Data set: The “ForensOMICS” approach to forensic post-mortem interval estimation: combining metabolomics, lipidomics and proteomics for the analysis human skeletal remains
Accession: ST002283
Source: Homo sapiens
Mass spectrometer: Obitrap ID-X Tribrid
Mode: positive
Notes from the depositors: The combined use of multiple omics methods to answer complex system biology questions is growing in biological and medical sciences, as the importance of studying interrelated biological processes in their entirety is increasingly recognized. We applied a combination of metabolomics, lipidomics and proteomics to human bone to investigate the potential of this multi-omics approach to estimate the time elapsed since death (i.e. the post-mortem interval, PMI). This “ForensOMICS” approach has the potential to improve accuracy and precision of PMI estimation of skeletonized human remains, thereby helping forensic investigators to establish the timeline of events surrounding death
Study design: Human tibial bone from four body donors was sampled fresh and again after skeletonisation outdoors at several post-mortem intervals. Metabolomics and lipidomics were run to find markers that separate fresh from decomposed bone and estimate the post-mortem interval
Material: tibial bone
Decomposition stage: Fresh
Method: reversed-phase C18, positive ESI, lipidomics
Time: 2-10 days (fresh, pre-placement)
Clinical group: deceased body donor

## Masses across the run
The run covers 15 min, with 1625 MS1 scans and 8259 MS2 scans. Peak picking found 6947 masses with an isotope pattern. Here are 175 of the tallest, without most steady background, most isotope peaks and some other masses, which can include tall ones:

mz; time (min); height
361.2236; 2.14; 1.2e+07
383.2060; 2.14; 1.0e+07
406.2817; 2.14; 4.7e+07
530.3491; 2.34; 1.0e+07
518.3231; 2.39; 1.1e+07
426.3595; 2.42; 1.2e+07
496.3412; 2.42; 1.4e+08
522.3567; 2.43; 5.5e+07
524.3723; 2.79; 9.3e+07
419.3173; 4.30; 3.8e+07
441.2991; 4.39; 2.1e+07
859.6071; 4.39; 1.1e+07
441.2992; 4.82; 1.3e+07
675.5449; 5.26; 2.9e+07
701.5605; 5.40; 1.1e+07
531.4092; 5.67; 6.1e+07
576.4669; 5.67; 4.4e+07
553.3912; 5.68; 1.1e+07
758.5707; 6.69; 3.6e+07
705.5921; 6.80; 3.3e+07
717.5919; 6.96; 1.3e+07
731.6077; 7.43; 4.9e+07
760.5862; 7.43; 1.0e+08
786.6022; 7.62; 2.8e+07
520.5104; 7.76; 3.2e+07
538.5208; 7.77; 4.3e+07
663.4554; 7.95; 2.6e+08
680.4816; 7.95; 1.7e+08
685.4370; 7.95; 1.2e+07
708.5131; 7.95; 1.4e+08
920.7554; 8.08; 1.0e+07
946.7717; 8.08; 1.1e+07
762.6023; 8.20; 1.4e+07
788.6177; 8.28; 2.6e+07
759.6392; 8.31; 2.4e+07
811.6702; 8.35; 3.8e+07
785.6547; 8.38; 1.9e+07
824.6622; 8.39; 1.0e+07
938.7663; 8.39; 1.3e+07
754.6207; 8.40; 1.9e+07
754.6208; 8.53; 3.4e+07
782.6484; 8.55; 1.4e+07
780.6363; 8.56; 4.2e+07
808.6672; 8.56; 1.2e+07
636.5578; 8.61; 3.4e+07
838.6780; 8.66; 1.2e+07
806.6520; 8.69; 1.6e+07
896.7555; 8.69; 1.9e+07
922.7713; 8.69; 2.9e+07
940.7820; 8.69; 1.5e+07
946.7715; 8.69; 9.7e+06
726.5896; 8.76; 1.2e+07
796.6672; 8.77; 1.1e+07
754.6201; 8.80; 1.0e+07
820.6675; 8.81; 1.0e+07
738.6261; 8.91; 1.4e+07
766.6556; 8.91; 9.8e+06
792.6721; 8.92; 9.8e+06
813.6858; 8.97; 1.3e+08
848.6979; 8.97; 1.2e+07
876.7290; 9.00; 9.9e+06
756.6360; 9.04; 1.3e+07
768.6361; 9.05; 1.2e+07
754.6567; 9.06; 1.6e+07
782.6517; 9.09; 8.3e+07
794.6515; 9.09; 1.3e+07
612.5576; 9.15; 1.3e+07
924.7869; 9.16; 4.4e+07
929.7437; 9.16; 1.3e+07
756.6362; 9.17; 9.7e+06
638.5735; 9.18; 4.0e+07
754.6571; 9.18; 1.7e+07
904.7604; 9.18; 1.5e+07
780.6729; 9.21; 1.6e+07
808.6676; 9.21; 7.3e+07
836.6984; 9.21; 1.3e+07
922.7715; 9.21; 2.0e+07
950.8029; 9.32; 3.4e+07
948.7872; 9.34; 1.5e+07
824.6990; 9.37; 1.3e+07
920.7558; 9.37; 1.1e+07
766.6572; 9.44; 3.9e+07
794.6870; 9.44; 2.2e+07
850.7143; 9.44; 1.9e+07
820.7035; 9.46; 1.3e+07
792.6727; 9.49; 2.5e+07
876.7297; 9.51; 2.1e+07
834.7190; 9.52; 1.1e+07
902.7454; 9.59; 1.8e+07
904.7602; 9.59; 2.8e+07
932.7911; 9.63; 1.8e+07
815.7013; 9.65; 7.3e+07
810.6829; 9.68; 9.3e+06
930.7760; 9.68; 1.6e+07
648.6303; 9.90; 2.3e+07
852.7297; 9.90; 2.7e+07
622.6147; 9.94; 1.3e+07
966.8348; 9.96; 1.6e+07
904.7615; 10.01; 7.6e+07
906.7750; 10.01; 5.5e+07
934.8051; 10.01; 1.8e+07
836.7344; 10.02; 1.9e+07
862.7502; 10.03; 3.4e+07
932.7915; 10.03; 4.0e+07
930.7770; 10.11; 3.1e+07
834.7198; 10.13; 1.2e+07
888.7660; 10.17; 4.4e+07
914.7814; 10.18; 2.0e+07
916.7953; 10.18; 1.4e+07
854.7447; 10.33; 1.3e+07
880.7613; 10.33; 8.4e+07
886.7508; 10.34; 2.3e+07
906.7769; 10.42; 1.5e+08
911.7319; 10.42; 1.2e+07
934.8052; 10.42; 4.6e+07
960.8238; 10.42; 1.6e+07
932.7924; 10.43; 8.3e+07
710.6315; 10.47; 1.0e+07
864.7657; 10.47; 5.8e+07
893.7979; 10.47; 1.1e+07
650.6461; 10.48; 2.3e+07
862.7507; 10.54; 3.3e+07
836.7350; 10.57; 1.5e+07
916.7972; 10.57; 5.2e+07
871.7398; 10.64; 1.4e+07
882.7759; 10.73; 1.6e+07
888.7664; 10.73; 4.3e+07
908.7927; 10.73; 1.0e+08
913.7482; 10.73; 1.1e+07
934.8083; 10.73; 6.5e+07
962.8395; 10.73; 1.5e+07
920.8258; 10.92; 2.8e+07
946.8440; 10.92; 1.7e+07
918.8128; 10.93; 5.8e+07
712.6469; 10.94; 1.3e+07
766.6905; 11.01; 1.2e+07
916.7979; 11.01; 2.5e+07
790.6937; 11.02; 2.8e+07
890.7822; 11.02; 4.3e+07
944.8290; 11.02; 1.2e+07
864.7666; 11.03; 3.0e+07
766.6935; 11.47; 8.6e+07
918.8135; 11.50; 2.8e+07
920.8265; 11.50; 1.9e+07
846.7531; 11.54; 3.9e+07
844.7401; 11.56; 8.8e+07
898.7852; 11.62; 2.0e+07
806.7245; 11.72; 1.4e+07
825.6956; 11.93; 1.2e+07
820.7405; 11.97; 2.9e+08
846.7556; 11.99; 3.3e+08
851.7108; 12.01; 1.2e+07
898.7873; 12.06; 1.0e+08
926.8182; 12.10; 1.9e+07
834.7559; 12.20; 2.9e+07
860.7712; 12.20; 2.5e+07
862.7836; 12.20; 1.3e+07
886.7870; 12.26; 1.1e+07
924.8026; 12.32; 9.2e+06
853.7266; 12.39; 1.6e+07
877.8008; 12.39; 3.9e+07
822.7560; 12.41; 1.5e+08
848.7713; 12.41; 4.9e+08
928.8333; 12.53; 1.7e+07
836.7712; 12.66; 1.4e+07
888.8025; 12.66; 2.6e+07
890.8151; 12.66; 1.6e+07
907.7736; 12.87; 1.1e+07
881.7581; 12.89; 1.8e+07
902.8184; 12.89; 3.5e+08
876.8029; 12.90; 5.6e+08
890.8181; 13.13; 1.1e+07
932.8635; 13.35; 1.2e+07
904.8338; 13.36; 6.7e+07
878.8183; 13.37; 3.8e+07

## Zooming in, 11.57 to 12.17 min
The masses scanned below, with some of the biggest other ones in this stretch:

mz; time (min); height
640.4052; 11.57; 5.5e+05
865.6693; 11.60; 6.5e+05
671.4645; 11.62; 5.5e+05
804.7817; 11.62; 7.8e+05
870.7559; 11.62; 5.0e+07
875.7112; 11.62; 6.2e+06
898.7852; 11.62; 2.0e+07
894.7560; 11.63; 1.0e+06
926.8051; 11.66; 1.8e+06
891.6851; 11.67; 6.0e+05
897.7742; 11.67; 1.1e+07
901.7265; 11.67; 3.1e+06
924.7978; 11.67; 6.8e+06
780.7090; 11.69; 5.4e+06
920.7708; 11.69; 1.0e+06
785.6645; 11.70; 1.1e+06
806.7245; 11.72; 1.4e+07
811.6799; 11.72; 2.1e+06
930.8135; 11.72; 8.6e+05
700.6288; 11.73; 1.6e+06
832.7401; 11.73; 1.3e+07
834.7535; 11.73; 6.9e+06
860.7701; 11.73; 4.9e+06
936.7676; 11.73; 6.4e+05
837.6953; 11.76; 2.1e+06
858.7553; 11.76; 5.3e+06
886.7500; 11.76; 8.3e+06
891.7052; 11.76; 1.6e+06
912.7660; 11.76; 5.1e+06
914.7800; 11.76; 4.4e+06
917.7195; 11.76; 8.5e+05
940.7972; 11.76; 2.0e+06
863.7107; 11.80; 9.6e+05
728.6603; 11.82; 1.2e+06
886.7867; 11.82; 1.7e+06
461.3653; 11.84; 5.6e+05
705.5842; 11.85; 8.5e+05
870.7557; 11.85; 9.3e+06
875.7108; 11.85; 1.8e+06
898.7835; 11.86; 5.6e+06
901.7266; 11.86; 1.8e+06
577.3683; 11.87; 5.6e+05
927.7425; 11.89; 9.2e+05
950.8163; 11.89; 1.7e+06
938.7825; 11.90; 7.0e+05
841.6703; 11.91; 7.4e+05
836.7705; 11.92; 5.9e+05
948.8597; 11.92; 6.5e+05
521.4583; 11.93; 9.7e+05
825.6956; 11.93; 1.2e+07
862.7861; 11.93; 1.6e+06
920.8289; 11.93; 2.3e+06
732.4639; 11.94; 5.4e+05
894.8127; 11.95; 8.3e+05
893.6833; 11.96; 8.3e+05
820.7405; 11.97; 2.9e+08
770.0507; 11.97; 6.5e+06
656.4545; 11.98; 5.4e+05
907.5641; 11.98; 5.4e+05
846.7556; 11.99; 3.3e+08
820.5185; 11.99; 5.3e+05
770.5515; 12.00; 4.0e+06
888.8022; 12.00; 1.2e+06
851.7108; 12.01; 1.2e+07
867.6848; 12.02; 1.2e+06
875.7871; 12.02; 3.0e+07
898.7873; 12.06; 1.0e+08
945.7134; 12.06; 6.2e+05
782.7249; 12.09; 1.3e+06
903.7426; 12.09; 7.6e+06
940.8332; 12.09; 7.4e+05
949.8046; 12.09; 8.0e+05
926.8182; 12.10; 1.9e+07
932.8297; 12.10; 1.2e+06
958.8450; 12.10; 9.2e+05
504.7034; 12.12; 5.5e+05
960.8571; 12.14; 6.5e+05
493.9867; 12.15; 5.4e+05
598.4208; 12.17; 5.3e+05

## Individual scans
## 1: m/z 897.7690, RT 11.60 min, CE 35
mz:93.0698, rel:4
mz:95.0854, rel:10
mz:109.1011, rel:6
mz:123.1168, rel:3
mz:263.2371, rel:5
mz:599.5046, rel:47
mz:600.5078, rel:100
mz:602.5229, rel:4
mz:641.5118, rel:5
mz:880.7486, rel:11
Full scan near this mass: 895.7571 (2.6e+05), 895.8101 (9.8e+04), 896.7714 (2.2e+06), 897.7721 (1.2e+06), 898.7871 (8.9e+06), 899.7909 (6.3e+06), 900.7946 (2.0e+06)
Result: Formula only (level 4): ion C56H101N2O6+; adduct uncertain.
Fragment ions:
- 641.5118 = C41H69O5+
- 599.5046 = C39H67O4+
- 263.2371 = C18H31O+
- 109.1011 = C8H13+
- 95.0854 = C7H11+
- 93.0698 = C7H9+

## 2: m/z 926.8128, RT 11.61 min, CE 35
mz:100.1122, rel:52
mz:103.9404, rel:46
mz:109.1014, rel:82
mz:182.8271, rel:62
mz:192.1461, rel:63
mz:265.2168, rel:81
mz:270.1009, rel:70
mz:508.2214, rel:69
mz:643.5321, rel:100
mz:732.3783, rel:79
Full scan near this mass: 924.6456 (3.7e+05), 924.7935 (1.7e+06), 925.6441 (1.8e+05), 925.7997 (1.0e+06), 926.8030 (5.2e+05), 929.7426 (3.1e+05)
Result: Ion formula probably C59H106NO6+. What was isolated is the M+2 isotope of that ion.

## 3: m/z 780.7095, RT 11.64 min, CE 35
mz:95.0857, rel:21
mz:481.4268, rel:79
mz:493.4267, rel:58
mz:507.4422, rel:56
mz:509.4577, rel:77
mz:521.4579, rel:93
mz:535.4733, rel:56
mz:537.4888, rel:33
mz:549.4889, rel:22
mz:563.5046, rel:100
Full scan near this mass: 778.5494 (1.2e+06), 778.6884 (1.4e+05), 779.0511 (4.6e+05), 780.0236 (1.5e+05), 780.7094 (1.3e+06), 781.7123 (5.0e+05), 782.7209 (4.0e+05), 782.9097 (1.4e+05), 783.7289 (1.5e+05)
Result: Lipid: TG 45:1 (C48H90O6, [M+NH4]+). Sum composition; the individual chains are not resolved.
Fragment ions:
- 563.5046 = C36H67O4+
- 549.4889 = C35H65O4+
- 537.4888 = C34H65O4+
- 535.4733 = C34H63O4+
- 521.4579 = C33H61O4+
- 509.4577 = C32H61O4+
- 507.4422 = C32H59O4+
- 493.4267 = C31H57O4+
- 481.4268 = C30H57O4+
- 95.0857 = C7H11+

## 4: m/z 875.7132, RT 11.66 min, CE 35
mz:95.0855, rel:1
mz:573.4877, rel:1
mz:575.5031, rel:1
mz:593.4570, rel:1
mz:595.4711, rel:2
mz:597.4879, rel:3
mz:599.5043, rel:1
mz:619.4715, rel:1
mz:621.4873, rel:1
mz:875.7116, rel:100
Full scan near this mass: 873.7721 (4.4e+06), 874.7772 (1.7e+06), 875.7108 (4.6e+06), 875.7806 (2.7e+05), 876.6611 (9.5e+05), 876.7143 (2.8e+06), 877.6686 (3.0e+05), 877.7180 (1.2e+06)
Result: Ion formula probably C55H96NaO6+.
Fragment ions:
- 875.7116 = C55H96NaO6+ precursor
- 619.4715 = C39H64NaO4+
- 599.5043 = C39H67O4+
- 593.4570 = C39H61O4+
- 95.0855 = C7H11+

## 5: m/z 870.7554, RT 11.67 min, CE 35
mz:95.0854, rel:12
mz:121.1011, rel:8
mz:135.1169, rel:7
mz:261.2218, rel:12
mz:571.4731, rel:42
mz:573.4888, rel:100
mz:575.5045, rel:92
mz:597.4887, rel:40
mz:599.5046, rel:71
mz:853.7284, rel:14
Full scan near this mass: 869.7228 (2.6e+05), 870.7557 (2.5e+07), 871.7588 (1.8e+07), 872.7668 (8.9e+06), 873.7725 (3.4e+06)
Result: [M+NH4]+ of TG 52:5, C55H96O6 (rule-based lipid annotation). Sum composition; the individual chains are not resolved.
Fragment ions:
- 853.7284 = C55H97O6+ (NH3 lost)
- 599.5046 = C39H67O4+
- 597.4887 = C39H65O4+
- 575.5045 = C37H67O4+
- 573.4888 = C37H65O4+
- 571.4731 = C37H63O4+
- 261.2218 = C18H29O+
- 135.1169 = C10H15+
- 121.1011 = C9H13+
- 95.0854 = C7H11+

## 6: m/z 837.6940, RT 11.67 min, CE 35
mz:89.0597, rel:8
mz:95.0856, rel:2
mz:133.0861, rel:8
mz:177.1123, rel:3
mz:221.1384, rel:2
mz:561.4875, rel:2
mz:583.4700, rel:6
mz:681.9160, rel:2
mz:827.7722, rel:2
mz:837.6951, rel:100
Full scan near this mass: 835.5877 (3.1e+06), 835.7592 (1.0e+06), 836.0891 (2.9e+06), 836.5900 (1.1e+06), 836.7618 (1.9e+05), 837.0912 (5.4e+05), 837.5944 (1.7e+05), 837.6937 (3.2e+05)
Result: Ion formula probably C52H94NaO6+.
Fragment ions:
- 837.6951 = C52H94NaO6+ precursor
- 95.0856 = C7H11+

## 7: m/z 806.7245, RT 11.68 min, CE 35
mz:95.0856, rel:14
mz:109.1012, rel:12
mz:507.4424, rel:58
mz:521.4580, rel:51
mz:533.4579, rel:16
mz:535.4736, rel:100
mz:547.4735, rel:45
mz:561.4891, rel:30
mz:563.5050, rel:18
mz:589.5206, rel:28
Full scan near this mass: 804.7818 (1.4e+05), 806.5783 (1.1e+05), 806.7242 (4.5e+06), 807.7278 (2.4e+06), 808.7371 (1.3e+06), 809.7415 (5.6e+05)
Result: Lipid: TG 47:2 (C50H92O6, [M+NH4]+).
Fragment ions:
- 589.5206 = C38H69O4+
- 563.5050 = C36H67O4+
- 561.4891 = C36H65O4+
- 547.4735 = C35H63O4+
- 535.4736 = C34H63O4+
- 533.4579 = C34H61O4+
- 521.4580 = C33H61O4+
- 507.4424 = C32H59O4+
- 109.1012 = C8H13+
- 95.0856 = C7H11+

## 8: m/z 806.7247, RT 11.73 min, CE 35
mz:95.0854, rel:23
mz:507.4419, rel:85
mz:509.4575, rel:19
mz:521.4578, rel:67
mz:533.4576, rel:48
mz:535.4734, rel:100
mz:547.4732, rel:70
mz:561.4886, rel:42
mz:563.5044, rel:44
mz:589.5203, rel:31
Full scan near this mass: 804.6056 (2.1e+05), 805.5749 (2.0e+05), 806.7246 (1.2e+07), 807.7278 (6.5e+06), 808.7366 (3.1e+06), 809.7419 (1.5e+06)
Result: Level 3: TG 47:2 | C50H92O6 | [M+NH4]+. Only the total of carbons and double bonds is known.
Fragment ions:
- 589.5203 = C38H69O4+
- 563.5044 = C36H67O4+
- 561.4886 = C36H65O4+
- 547.4732 = C35H63O4+
- 535.4734 = C34H63O4+
- 533.4576 = C34H61O4+
- 521.4578 = C33H61O4+
- 509.4575 = C32H61O4+
- 507.4419 = C32H59O4+
- 95.0854 = C7H11+

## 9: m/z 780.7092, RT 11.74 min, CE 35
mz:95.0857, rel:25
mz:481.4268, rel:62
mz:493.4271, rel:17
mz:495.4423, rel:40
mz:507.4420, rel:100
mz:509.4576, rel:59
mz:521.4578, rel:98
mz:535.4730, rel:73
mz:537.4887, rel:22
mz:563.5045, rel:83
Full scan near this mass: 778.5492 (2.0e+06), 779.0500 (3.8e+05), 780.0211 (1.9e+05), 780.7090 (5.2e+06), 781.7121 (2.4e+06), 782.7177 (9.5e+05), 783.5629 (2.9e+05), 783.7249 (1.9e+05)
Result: Level 3: TG 45:1 | C48H90O6 | [M+NH4]+.
Fragment ions:
- 563.5045 = C36H67O4+
- 537.4887 = C34H65O4+
- 535.4730 = C34H63O4+
- 521.4578 = C33H61O4+
- 509.4576 = C32H61O4+
- 507.4420 = C32H59O4+
- 495.4423 = C31H59O4+
- 493.4271 = C31H57O4+
- 481.4268 = C30H57O4+
- 95.0857 = C7H11+

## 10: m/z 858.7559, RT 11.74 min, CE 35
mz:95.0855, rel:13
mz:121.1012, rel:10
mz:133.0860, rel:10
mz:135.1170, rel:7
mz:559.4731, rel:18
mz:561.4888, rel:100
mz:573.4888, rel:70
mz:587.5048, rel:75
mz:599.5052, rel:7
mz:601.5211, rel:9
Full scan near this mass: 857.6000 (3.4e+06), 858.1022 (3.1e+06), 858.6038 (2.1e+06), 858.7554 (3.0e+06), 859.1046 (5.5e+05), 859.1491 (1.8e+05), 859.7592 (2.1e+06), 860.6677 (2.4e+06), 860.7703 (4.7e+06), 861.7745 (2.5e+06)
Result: [M+NH4]+ of TG 51:4, C54H96O6 (rule-based lipid annotation).
Fragment ions:
- 601.5211 = C39H69O4+
- 599.5052 = C39H67O4+
- 587.5048 = C38H67O4+
- 573.4888 = C37H65O4+
- 561.4888 = C36H65O4+
- 559.4731 = C36H63O4+
- 135.1170 = C10H15+
- 121.1012 = C9H13+
- 95.0855 = C7H11+

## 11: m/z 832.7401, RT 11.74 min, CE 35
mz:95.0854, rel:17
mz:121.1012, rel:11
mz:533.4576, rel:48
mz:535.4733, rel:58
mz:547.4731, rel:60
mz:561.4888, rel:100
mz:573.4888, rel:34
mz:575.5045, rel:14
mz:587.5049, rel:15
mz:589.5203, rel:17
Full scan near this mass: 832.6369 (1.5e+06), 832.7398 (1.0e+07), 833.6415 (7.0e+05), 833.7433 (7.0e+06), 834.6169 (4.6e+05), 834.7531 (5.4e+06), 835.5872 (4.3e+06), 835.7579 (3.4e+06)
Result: triacylglycerol; TG 49:3; C52H94O6; [M+NH4]+.
Fragment ions:
- 589.5203 = C38H69O4+
- 587.5049 = C38H67O4+
- 575.5045 = C37H67O4+
- 573.4888 = C37H65O4+
- 561.4888 = C36H65O4+
- 547.4731 = C35H63O4+
- 535.4733 = C34H63O4+
- 533.4576 = C34H61O4+
- 121.1012 = C9H13+
- 95.0854 = C7H11+

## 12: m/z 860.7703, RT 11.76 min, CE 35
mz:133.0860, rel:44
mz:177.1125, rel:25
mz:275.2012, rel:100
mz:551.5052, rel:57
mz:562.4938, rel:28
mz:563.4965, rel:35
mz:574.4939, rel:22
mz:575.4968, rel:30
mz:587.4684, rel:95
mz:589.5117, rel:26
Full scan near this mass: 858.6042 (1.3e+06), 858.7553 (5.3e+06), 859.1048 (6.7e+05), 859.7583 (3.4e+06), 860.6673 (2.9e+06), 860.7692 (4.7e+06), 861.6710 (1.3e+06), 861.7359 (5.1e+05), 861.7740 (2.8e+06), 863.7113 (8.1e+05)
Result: triacylglycerol; TG 51:3; C54H98O6; [M+NH4]+.
Fragment ions:
- 574.4939 = C37H66O4+•
- 562.4938 = C36H66O4+•
- 551.5052 = C35H67O4+
- 275.2012 = C18H27O2+

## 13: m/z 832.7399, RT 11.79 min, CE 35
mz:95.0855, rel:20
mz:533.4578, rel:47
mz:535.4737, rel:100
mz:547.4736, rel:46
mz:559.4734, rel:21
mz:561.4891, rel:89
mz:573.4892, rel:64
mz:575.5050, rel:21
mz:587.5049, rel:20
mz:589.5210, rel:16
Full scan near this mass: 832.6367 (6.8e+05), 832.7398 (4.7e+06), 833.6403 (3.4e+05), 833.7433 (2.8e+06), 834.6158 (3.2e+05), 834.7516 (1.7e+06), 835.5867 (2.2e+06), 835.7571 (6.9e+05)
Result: triacylglycerol; TG 49:3; C52H94O6; [M+NH4]+. Sum composition; the individual chains are not resolved.
Fragment ions:
- 589.5210 = C38H69O4+
- 587.5049 = C38H67O4+
- 575.5050 = C37H67O4+
- 573.4892 = C37H65O4+
- 561.4891 = C36H65O4+
- 559.4734 = C36H63O4+
- 547.4736 = C35H63O4+
- 535.4737 = C34H63O4+
- 533.4578 = C34H61O4+
- 95.0855 = C7H11+

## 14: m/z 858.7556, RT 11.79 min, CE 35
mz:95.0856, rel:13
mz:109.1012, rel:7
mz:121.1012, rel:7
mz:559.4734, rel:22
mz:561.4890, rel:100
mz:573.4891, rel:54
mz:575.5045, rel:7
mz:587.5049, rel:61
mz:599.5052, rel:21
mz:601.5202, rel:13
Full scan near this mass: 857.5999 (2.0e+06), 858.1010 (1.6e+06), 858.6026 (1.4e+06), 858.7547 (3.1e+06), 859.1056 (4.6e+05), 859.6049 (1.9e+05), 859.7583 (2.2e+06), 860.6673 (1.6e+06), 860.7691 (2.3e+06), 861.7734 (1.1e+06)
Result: [M+NH4]+ of TG 51:4, C54H96O6 (rule-based lipid annotation).
Fragment ions:
- 601.5202 = C39H69O4+
- 599.5052 = C39H67O4+
- 587.5049 = C38H67O4+
- 575.5045 = C37H67O4+
- 573.4891 = C37H65O4+
- 561.4890 = C36H65O4+
- 559.4734 = C36H63O4+
- 121.1012 = C9H13+
- 109.1012 = C8H13+
- 95.0856 = C7H11+

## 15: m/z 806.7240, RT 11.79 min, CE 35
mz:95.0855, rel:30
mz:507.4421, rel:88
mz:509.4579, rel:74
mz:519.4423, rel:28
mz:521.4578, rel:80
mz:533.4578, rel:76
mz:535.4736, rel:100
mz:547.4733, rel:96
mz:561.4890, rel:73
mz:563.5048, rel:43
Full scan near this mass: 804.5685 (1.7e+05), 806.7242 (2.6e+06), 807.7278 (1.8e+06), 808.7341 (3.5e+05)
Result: Lipid: TG 47:2 (C50H92O6, [M+NH4]+). Sum composition; the individual chains are not resolved.
Fragment ions:
- 563.5048 = C36H67O4+
- 561.4890 = C36H65O4+
- 547.4733 = C35H63O4+
- 535.4736 = C34H63O4+
- 533.4578 = C34H61O4+
- 521.4578 = C33H61O4+
- 519.4423 = C33H59O4+
- 509.4579 = C32H61O4+
- 507.4421 = C32H59O4+
- 95.0855 = C7H11+

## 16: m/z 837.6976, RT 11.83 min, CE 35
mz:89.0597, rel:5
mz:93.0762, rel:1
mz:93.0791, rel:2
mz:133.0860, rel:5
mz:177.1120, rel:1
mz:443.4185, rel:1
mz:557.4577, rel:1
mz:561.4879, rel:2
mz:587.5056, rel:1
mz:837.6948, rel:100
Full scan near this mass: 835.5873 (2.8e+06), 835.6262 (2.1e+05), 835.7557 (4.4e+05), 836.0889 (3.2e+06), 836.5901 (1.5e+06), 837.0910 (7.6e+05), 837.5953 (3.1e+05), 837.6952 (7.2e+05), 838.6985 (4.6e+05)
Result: Ion formula probably C52H94NaO6+.
Fragment ions:
- 837.6948 = C52H94NaO6+ precursor
- 587.5056 = C38H67O4+
- 557.4577 = C36H61O4+

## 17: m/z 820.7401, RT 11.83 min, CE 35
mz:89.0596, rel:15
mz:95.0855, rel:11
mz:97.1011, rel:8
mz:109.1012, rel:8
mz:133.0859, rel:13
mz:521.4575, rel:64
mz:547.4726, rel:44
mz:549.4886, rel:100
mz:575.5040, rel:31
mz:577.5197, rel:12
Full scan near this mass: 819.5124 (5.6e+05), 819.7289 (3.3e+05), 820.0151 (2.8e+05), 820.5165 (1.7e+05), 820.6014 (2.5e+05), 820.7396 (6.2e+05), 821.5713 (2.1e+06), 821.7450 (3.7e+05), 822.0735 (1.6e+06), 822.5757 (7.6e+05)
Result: Level 3: TG 48:2 | C51H94O6 | [M+NH4]+.
Fragment ions:
- 577.5197 = C37H69O4+
- 575.5040 = C37H67O4+
- 549.4886 = C35H65O4+
- 547.4726 = C35H63O4+
- 521.4575 = C33H61O4+
- 109.1012 = C8H13+
- 97.1011 = C7H13+
- 95.0855 = C7H11+

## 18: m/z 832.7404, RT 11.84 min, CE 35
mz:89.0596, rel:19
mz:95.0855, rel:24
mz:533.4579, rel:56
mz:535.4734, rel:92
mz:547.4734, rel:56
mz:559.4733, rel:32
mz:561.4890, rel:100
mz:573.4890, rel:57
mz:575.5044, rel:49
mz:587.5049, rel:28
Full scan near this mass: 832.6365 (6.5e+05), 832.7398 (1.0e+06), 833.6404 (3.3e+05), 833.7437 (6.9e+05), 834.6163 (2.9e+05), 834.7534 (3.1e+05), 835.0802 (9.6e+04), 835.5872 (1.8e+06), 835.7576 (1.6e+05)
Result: Lipid: TG 49:3 (C52H94O6, [M+NH4]+).
Fragment ions:
- 587.5049 = C38H67O4+
- 575.5044 = C37H67O4+
- 573.4890 = C37H65O4+
- 561.4890 = C36H65O4+
- 559.4733 = C36H63O4+
- 547.4734 = C35H63O4+
- 535.4734 = C34H63O4+
- 533.4579 = C34H61O4+
- 95.0855 = C7H11+

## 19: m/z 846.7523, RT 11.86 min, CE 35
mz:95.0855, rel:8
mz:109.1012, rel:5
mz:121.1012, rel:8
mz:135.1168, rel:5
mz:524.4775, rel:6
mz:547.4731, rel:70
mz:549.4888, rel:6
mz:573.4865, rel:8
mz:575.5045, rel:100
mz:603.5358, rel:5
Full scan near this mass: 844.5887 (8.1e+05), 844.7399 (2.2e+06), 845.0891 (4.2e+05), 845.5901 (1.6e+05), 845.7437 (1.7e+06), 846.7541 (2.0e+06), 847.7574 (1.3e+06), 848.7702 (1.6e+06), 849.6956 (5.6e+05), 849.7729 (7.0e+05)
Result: Lipid: TG 50:3 (C53H96O6, [M+NH4]+). Only the total of carbons and double bonds is known.
Fragment ions:
- 603.5358 = C39H71O4+
- 575.5045 = C37H67O4+
- 573.4865 = C37H65O4+
- 549.4888 = C35H65O4+
- 547.4731 = C35H63O4+
- 135.1168 = C10H15+
- 121.1012 = C9H13+
- 109.1012 = C8H13+
- 95.0855 = C7H11+

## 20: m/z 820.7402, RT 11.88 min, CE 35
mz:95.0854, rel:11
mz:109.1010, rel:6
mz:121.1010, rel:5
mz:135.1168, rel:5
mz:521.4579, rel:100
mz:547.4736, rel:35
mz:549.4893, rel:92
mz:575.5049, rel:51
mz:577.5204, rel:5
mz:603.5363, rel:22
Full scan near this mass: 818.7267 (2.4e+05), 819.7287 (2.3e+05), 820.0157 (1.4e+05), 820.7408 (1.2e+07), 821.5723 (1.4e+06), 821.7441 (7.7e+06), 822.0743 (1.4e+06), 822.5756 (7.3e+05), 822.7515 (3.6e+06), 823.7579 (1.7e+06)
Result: triacylglycerol; TG 48:2; C51H94O6; [M+NH4]+. Only the total of carbons and double bonds is known.
Fragment ions:
- 603.5363 = C39H71O4+
- 577.5204 = C37H69O4+
- 575.5049 = C37H67O4+
- 549.4893 = C35H65O4+
- 547.4736 = C35H63O4+
- 521.4579 = C33H61O4+
- 135.1168 = C10H15+
- 121.1010 = C9H13+
- 109.1010 = C8H13+
- 95.0854 = C7H11+

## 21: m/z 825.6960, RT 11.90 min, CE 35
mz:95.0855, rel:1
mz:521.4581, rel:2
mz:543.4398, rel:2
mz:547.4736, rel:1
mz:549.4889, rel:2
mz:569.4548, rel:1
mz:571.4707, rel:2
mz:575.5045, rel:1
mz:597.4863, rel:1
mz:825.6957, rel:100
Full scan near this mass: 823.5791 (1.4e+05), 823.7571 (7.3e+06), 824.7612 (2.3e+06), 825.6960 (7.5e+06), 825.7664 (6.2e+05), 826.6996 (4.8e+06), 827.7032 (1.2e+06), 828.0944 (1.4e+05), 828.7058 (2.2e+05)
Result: Ion C51H94NaO6+, likely [M+Na]+ of C51H94O6; structure open. Likely class: Glycerolipids.
Fragment ions:
- 825.6957 = C51H94NaO6+ precursor
- 597.4863 = C37H66NaO4+
- 575.5045 = C37H67O4+
- 569.4548 = C35H62NaO4+
- 549.4889 = C35H65O4+
- 547.4736 = C35H63O4+
- 521.4581 = C33H61O4+
- 95.0855 = C7H11+

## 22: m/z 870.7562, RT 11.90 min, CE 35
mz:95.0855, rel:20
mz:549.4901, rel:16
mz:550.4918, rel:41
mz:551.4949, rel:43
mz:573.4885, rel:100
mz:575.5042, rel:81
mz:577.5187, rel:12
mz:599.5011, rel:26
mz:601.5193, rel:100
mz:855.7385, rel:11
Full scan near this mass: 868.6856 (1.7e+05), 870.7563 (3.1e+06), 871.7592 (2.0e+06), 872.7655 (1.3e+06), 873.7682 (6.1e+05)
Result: Ion formula probably C55H100NO6+.
Fragment ions:
- 601.5193 = C39H69O4+
- 599.5011 = C39H67O4+
- 577.5187 = C37H69O4+
- 575.5042 = C37H67O4+
- 573.4885 = C37H65O4+
- 95.0855 = C7H11+

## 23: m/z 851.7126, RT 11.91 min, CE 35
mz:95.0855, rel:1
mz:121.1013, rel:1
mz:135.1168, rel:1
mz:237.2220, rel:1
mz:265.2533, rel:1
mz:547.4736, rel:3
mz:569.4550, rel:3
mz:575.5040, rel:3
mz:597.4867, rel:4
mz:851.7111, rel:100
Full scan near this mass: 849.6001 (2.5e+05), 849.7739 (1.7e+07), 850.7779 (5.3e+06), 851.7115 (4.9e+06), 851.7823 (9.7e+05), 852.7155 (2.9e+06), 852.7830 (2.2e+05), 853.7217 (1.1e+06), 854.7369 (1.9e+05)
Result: Elutes with scan 19, and together they fit one molecule, C53H96O6, as [M+NH4]+ there and [M+Na]+ here. So this ion is probably C53H96NaO6+.
Fragment ions:
- 851.7111 = C53H96NaO6+ precursor
- 575.5040 = C37H67O4+
- 547.4736 = C35H63O4+
- 265.2533 = C18H33O+
- 237.2220 = C16H29O+
- 135.1168 = C10H15+
- 121.1013 = C9H13+
- 95.0855 = C7H11+

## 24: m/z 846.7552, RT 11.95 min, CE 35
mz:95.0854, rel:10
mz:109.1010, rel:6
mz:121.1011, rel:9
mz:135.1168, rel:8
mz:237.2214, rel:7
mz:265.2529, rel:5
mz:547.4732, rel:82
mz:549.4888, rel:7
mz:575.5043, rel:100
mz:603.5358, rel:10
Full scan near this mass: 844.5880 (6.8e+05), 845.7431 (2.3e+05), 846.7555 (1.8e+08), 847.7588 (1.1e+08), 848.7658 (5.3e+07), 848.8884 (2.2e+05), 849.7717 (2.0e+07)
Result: Lipid: TG 50:3 (C53H96O6, [M+NH4]+). Sum composition; the individual chains are not resolved.
Fragment ions:
- 603.5358 = C39H71O4+
- 575.5043 = C37H67O4+
- 549.4888 = C35H65O4+
- 547.4732 = C35H63O4+
- 265.2529 = C18H33O+
- 237.2214 = C16H29O+
- 135.1168 = C10H15+
- 121.1011 = C9H13+
- 109.1010 = C8H13+
- 95.0854 = C7H11+

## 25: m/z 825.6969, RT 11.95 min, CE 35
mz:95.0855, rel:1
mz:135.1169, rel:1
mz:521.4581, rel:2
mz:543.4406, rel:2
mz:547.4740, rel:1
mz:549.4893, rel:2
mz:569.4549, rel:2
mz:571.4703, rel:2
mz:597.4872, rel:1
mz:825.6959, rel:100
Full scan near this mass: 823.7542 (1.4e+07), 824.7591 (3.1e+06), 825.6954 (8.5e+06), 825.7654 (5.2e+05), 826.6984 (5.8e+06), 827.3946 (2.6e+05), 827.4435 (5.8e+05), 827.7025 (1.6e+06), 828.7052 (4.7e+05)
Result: Ion C51H94NaO6+, likely [M+Na]+ of C51H94O6; structure open. Likely class: Glycerolipids.
Fragment ions:
- 825.6959 = C51H94NaO6+ precursor
- 597.4872 = C37H66NaO4+
- 569.4549 = C35H62NaO4+
- 549.4893 = C35H65O4+
- 547.4740 = C35H63O4+
- 521.4581 = C33H61O4+
- 135.1169 = C10H15+
- 95.0855 = C7H11+

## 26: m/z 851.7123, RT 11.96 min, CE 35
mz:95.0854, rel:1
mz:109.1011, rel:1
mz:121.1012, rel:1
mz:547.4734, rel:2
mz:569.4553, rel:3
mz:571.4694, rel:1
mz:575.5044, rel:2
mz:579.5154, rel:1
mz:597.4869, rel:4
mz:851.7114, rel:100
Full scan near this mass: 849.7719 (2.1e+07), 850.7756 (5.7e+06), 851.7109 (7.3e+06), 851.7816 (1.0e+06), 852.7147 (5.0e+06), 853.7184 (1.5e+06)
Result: Elutes with scan 19, and the two masses fit one molecule, C53H96O6, as [M+NH4]+ there and [M+Na]+ here. That would make the ion C53H96NaO6+.
Fragment ions:
- 851.7114 = C53H96NaO6+ precursor
- 579.5154 = C40H67O2+
- 575.5044 = C37H67O4+
- 571.4694 = C35H64NaO4+
- 547.4734 = C35H63O4+
- 121.1012 = C9H13+
- 109.1011 = C8H13+
- 95.0854 = C7H11+

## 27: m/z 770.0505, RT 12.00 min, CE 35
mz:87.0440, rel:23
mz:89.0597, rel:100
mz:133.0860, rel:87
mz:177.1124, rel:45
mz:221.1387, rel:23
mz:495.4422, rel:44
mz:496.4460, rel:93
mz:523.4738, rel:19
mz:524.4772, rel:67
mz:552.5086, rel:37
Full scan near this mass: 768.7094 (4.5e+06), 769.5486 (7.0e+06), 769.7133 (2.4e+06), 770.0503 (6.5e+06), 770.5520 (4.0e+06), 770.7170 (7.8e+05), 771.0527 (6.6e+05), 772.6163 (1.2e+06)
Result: Fragments with one fitting formula: 89.0597 C4H9O2+, 87.0440 C4H7O2+. No formula scored well. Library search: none. The spectrum may be mixed.

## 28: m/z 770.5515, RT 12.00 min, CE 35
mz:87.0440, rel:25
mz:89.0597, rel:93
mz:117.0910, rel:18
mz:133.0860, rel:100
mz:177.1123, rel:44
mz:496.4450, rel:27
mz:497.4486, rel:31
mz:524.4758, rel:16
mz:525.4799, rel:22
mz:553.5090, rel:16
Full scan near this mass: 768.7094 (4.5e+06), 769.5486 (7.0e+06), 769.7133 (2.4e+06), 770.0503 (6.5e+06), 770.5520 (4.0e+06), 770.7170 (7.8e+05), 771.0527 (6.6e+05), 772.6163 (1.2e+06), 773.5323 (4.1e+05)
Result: Fragments with one fitting formula: 117.0910 C6H13O2+, 89.0597 C4H9O2+, 87.0440 C4H7O2+. No formula scored well. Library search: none. The spectrum may be mixed.

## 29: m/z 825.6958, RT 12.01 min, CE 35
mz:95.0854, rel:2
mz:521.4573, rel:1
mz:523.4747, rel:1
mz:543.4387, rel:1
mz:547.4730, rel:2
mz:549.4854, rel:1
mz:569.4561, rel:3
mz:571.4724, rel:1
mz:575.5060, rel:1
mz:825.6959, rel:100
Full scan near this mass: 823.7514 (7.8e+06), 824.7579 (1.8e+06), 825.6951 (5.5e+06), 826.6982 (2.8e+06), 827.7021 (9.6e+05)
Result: Ion C51H94NaO6+, likely [M+Na]+ of C51H94O6; structure open.
Fragment ions:
- 825.6959 = C51H94NaO6+ precursor
- 575.5060 = C37H67O4+
- 569.4561 = C35H62NaO4+
- 549.4854 = C33H66NaO4+
- 547.4730 = C35H63O4+
- 521.4573 = C33H61O4+
- 95.0854 = C7H11+

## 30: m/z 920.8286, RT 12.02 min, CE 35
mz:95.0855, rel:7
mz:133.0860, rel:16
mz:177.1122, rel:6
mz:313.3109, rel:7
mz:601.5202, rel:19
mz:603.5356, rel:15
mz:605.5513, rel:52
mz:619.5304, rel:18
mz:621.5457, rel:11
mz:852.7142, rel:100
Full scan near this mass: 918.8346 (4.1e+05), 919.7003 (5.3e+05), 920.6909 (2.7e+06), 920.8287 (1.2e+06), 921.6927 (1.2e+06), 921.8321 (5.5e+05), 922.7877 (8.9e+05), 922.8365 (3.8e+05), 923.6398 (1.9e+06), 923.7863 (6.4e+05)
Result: Ion formula C57H110NO7+; adduct and structure open. The spectrum may be mixed.

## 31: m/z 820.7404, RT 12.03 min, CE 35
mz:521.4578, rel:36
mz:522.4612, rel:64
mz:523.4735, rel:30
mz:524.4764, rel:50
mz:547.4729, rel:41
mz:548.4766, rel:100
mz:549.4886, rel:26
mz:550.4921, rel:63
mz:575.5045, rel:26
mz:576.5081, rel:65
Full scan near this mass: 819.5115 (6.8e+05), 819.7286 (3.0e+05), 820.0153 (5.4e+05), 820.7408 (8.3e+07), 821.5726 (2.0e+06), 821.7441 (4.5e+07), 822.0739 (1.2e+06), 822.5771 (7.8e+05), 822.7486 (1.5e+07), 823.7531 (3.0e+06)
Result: Elutes with scan 21, and the two masses fit one molecule, C51H94O6, as [M+Na]+ there and [M+NH4]+ here. [M+NH4]+ of TG 48:2, C51H94O6 (rule-based lipid annotation).
Fragment ions:
- 575.5045 = C37H67O4+
- 549.4886 = C35H65O4+
- 547.4729 = C35H63O4+
- 523.4735 = C33H63O4+
- 521.4578 = C33H61O4+

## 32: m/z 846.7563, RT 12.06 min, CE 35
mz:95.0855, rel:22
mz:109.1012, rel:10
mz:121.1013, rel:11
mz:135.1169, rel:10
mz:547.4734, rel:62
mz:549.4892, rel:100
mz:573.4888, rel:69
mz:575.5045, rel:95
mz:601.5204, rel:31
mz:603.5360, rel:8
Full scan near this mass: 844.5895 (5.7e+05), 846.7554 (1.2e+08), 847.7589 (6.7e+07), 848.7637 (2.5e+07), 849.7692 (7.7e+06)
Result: triacylglycerol; TG 50:3; C53H96O6; [M+NH4]+.
Fragment ions:
- 603.5360 = C39H71O4+
- 601.5204 = C39H69O4+
- 575.5045 = C37H67O4+
- 573.4888 = C37H65O4+
- 549.4892 = C35H65O4+
- 547.4734 = C35H63O4+
- 135.1169 = C10H15+
- 121.1013 = C9H13+
- 109.1012 = C8H13+
- 95.0855 = C7H11+

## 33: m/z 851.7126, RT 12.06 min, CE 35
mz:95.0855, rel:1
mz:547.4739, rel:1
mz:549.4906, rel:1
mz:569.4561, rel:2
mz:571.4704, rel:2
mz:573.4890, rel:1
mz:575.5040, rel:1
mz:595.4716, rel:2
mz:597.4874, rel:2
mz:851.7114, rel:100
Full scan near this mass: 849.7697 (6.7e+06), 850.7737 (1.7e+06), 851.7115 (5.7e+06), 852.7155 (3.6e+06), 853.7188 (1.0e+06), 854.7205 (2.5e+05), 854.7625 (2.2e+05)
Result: This mass peaks at the same time as that of scan 19, and the two masses fit one molecule, C53H96O6, as [M+NH4]+ there and [M+Na]+ here. The ion is then C53H96NaO6+.
Fragment ions:
- 851.7114 = C53H96NaO6+ precursor
- 595.4716 = C37H64NaO4+
- 575.5040 = C37H67O4+
- 573.4890 = C37H65O4+
- 547.4739 = C35H63O4+
- 95.0855 = C7H11+

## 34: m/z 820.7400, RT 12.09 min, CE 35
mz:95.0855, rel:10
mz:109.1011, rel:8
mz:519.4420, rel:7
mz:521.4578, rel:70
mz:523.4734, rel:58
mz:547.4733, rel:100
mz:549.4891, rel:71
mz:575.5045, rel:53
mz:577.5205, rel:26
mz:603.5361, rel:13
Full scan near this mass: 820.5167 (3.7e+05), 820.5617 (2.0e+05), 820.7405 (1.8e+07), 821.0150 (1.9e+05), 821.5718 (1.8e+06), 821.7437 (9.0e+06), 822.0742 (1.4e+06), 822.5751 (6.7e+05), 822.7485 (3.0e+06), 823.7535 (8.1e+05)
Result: Elutes with scan 21, and together they fit one molecule, C51H94O6, as [M+Na]+ there and [M+NH4]+ here. Lipid: TG 48:2 (C51H94O6, [M+NH4]+).
Fragment ions:
- 603.5361 = C39H71O4+
- 577.5205 = C37H69O4+
- 575.5045 = C37H67O4+
- 549.4891 = C35H65O4+
- 547.4733 = C35H63O4+
- 523.4734 = C33H63O4+
- 521.4578 = C33H61O4+
- 519.4420 = C33H59O4+
- 109.1011 = C8H13+
- 95.0855 = C7H11+

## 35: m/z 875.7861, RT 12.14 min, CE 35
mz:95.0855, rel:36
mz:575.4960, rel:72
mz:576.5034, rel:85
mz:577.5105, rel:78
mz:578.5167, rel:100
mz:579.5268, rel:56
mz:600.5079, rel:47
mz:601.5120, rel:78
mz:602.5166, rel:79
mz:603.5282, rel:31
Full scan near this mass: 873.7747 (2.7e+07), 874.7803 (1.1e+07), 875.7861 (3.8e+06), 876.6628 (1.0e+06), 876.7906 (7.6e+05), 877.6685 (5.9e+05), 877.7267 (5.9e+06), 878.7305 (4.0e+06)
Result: Ion formula probably C54H103N2O6+.

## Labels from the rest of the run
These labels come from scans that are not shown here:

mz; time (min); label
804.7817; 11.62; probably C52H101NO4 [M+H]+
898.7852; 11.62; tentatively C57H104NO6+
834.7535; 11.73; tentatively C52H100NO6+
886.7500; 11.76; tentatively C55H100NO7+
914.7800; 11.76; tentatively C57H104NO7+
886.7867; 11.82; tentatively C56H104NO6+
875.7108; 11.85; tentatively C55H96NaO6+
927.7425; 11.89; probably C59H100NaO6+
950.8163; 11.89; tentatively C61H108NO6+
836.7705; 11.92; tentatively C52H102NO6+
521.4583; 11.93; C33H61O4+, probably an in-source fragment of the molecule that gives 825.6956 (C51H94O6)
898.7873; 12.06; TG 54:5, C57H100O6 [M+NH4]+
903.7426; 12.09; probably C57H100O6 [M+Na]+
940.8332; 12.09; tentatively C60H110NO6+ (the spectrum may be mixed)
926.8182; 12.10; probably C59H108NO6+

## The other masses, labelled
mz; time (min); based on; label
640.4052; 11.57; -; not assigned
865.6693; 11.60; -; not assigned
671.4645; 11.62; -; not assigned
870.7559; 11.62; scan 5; TG 52:5, C55H96O6 [M+NH4]+
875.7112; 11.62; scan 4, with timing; probably [M+Na]+ of the molecule that gives 870.7559 (TG 52:5)
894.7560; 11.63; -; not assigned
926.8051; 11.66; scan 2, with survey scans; probably an isotope peak of 924.7978
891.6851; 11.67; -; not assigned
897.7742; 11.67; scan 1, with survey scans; probably an isotope peak of 896.7712, and not the ion that its scan alone suggests
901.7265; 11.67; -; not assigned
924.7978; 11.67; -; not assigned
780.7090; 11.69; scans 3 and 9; TG 45:1, C48H90O6 [M+NH4]+
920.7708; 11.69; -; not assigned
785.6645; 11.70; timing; probably [M+Na]+ of the molecule that gives 780.7090 (TG 45:1)
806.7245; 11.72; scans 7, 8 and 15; TG 47:2, C50H92O6 [M+NH4]+
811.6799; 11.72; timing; probably [M+Na]+ of the molecule that gives 806.7245 (TG 47:2)
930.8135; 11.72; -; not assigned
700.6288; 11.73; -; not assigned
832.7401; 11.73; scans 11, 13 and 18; TG 49:3, C52H94O6 [M+NH4]+
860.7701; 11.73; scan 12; TG 51:3, C54H98O6 [M+NH4]+
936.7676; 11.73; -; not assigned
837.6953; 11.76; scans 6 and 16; tentatively C52H94NaO6+
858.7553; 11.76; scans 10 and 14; TG 51:4, C54H96O6 [M+NH4]+
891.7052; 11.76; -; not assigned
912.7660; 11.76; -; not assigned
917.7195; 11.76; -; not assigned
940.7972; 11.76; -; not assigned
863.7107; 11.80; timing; probably [M+Na]+ of the molecule that gives 858.7553 (TG 51:4)
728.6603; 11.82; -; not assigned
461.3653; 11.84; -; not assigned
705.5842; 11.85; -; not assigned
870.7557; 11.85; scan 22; tentatively C55H100NO6+
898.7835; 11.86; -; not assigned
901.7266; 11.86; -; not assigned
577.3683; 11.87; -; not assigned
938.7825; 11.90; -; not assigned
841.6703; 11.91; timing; probably [M+K]+ of the molecule that gives 825.6956 (C51H94O6)
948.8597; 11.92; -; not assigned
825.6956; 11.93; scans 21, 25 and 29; probably C51H94O6 [M+Na]+
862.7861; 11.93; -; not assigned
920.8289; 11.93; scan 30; probably C57H110NO7+ (the spectrum may be mixed)
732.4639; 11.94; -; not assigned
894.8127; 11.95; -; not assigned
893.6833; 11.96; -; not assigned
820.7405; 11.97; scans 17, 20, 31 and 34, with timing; probably [M+NH4]+ of the molecule that gives 825.6956 (C51H94O6)
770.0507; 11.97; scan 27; not assigned
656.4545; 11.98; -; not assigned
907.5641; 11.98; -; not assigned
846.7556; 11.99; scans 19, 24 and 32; TG 50:3, C53H96O6 [M+NH4]+
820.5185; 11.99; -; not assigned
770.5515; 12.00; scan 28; not assigned
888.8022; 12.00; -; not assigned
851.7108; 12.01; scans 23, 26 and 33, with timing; probably [M+Na]+ of the molecule that gives 846.7556 (TG 50:3)
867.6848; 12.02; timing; probably [M+K]+ of the molecule that gives 846.7556 (TG 50:3)
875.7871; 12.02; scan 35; tentatively C54H103N2O6+
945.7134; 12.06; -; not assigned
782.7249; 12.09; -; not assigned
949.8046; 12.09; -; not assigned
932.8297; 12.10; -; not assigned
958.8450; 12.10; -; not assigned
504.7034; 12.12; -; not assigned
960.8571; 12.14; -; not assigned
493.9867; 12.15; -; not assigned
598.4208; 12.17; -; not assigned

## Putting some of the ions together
- At 11.62 min, 2 masses probably come from one molecule, TG 52:5 (C55H96O6): 870.7559 [M+NH4]+ and 875.7112 [M+Na]+.
- At 11.69 min, 2 masses probably come from one molecule, TG 45:1 (C48H90O6): 780.7090 [M+NH4]+ and 785.6645 [M+Na]+.
- At 11.72 min, 2 masses probably come from one molecule, TG 47:2 (C50H92O6): 806.7245 [M+NH4]+ and 811.6799 [M+Na]+.
- At 11.76 min, 2 masses probably come from one molecule, TG 51:4 (C54H96O6): 858.7553 [M+NH4]+ and 863.7107 [M+Na]+.
- At 11.93 min, 4 masses probably come from one molecule, C51H94O6: 825.6956 [M+Na]+, 820.7405 [M+NH4]+, 841.6703 [M+K]+ and 521.4583 fragment.
- At 11.99 min, 3 masses probably come from one molecule, TG 50:3 (C53H96O6): 846.7556 [M+NH4]+, 851.7108 [M+Na]+ and 867.6848 [M+K]+.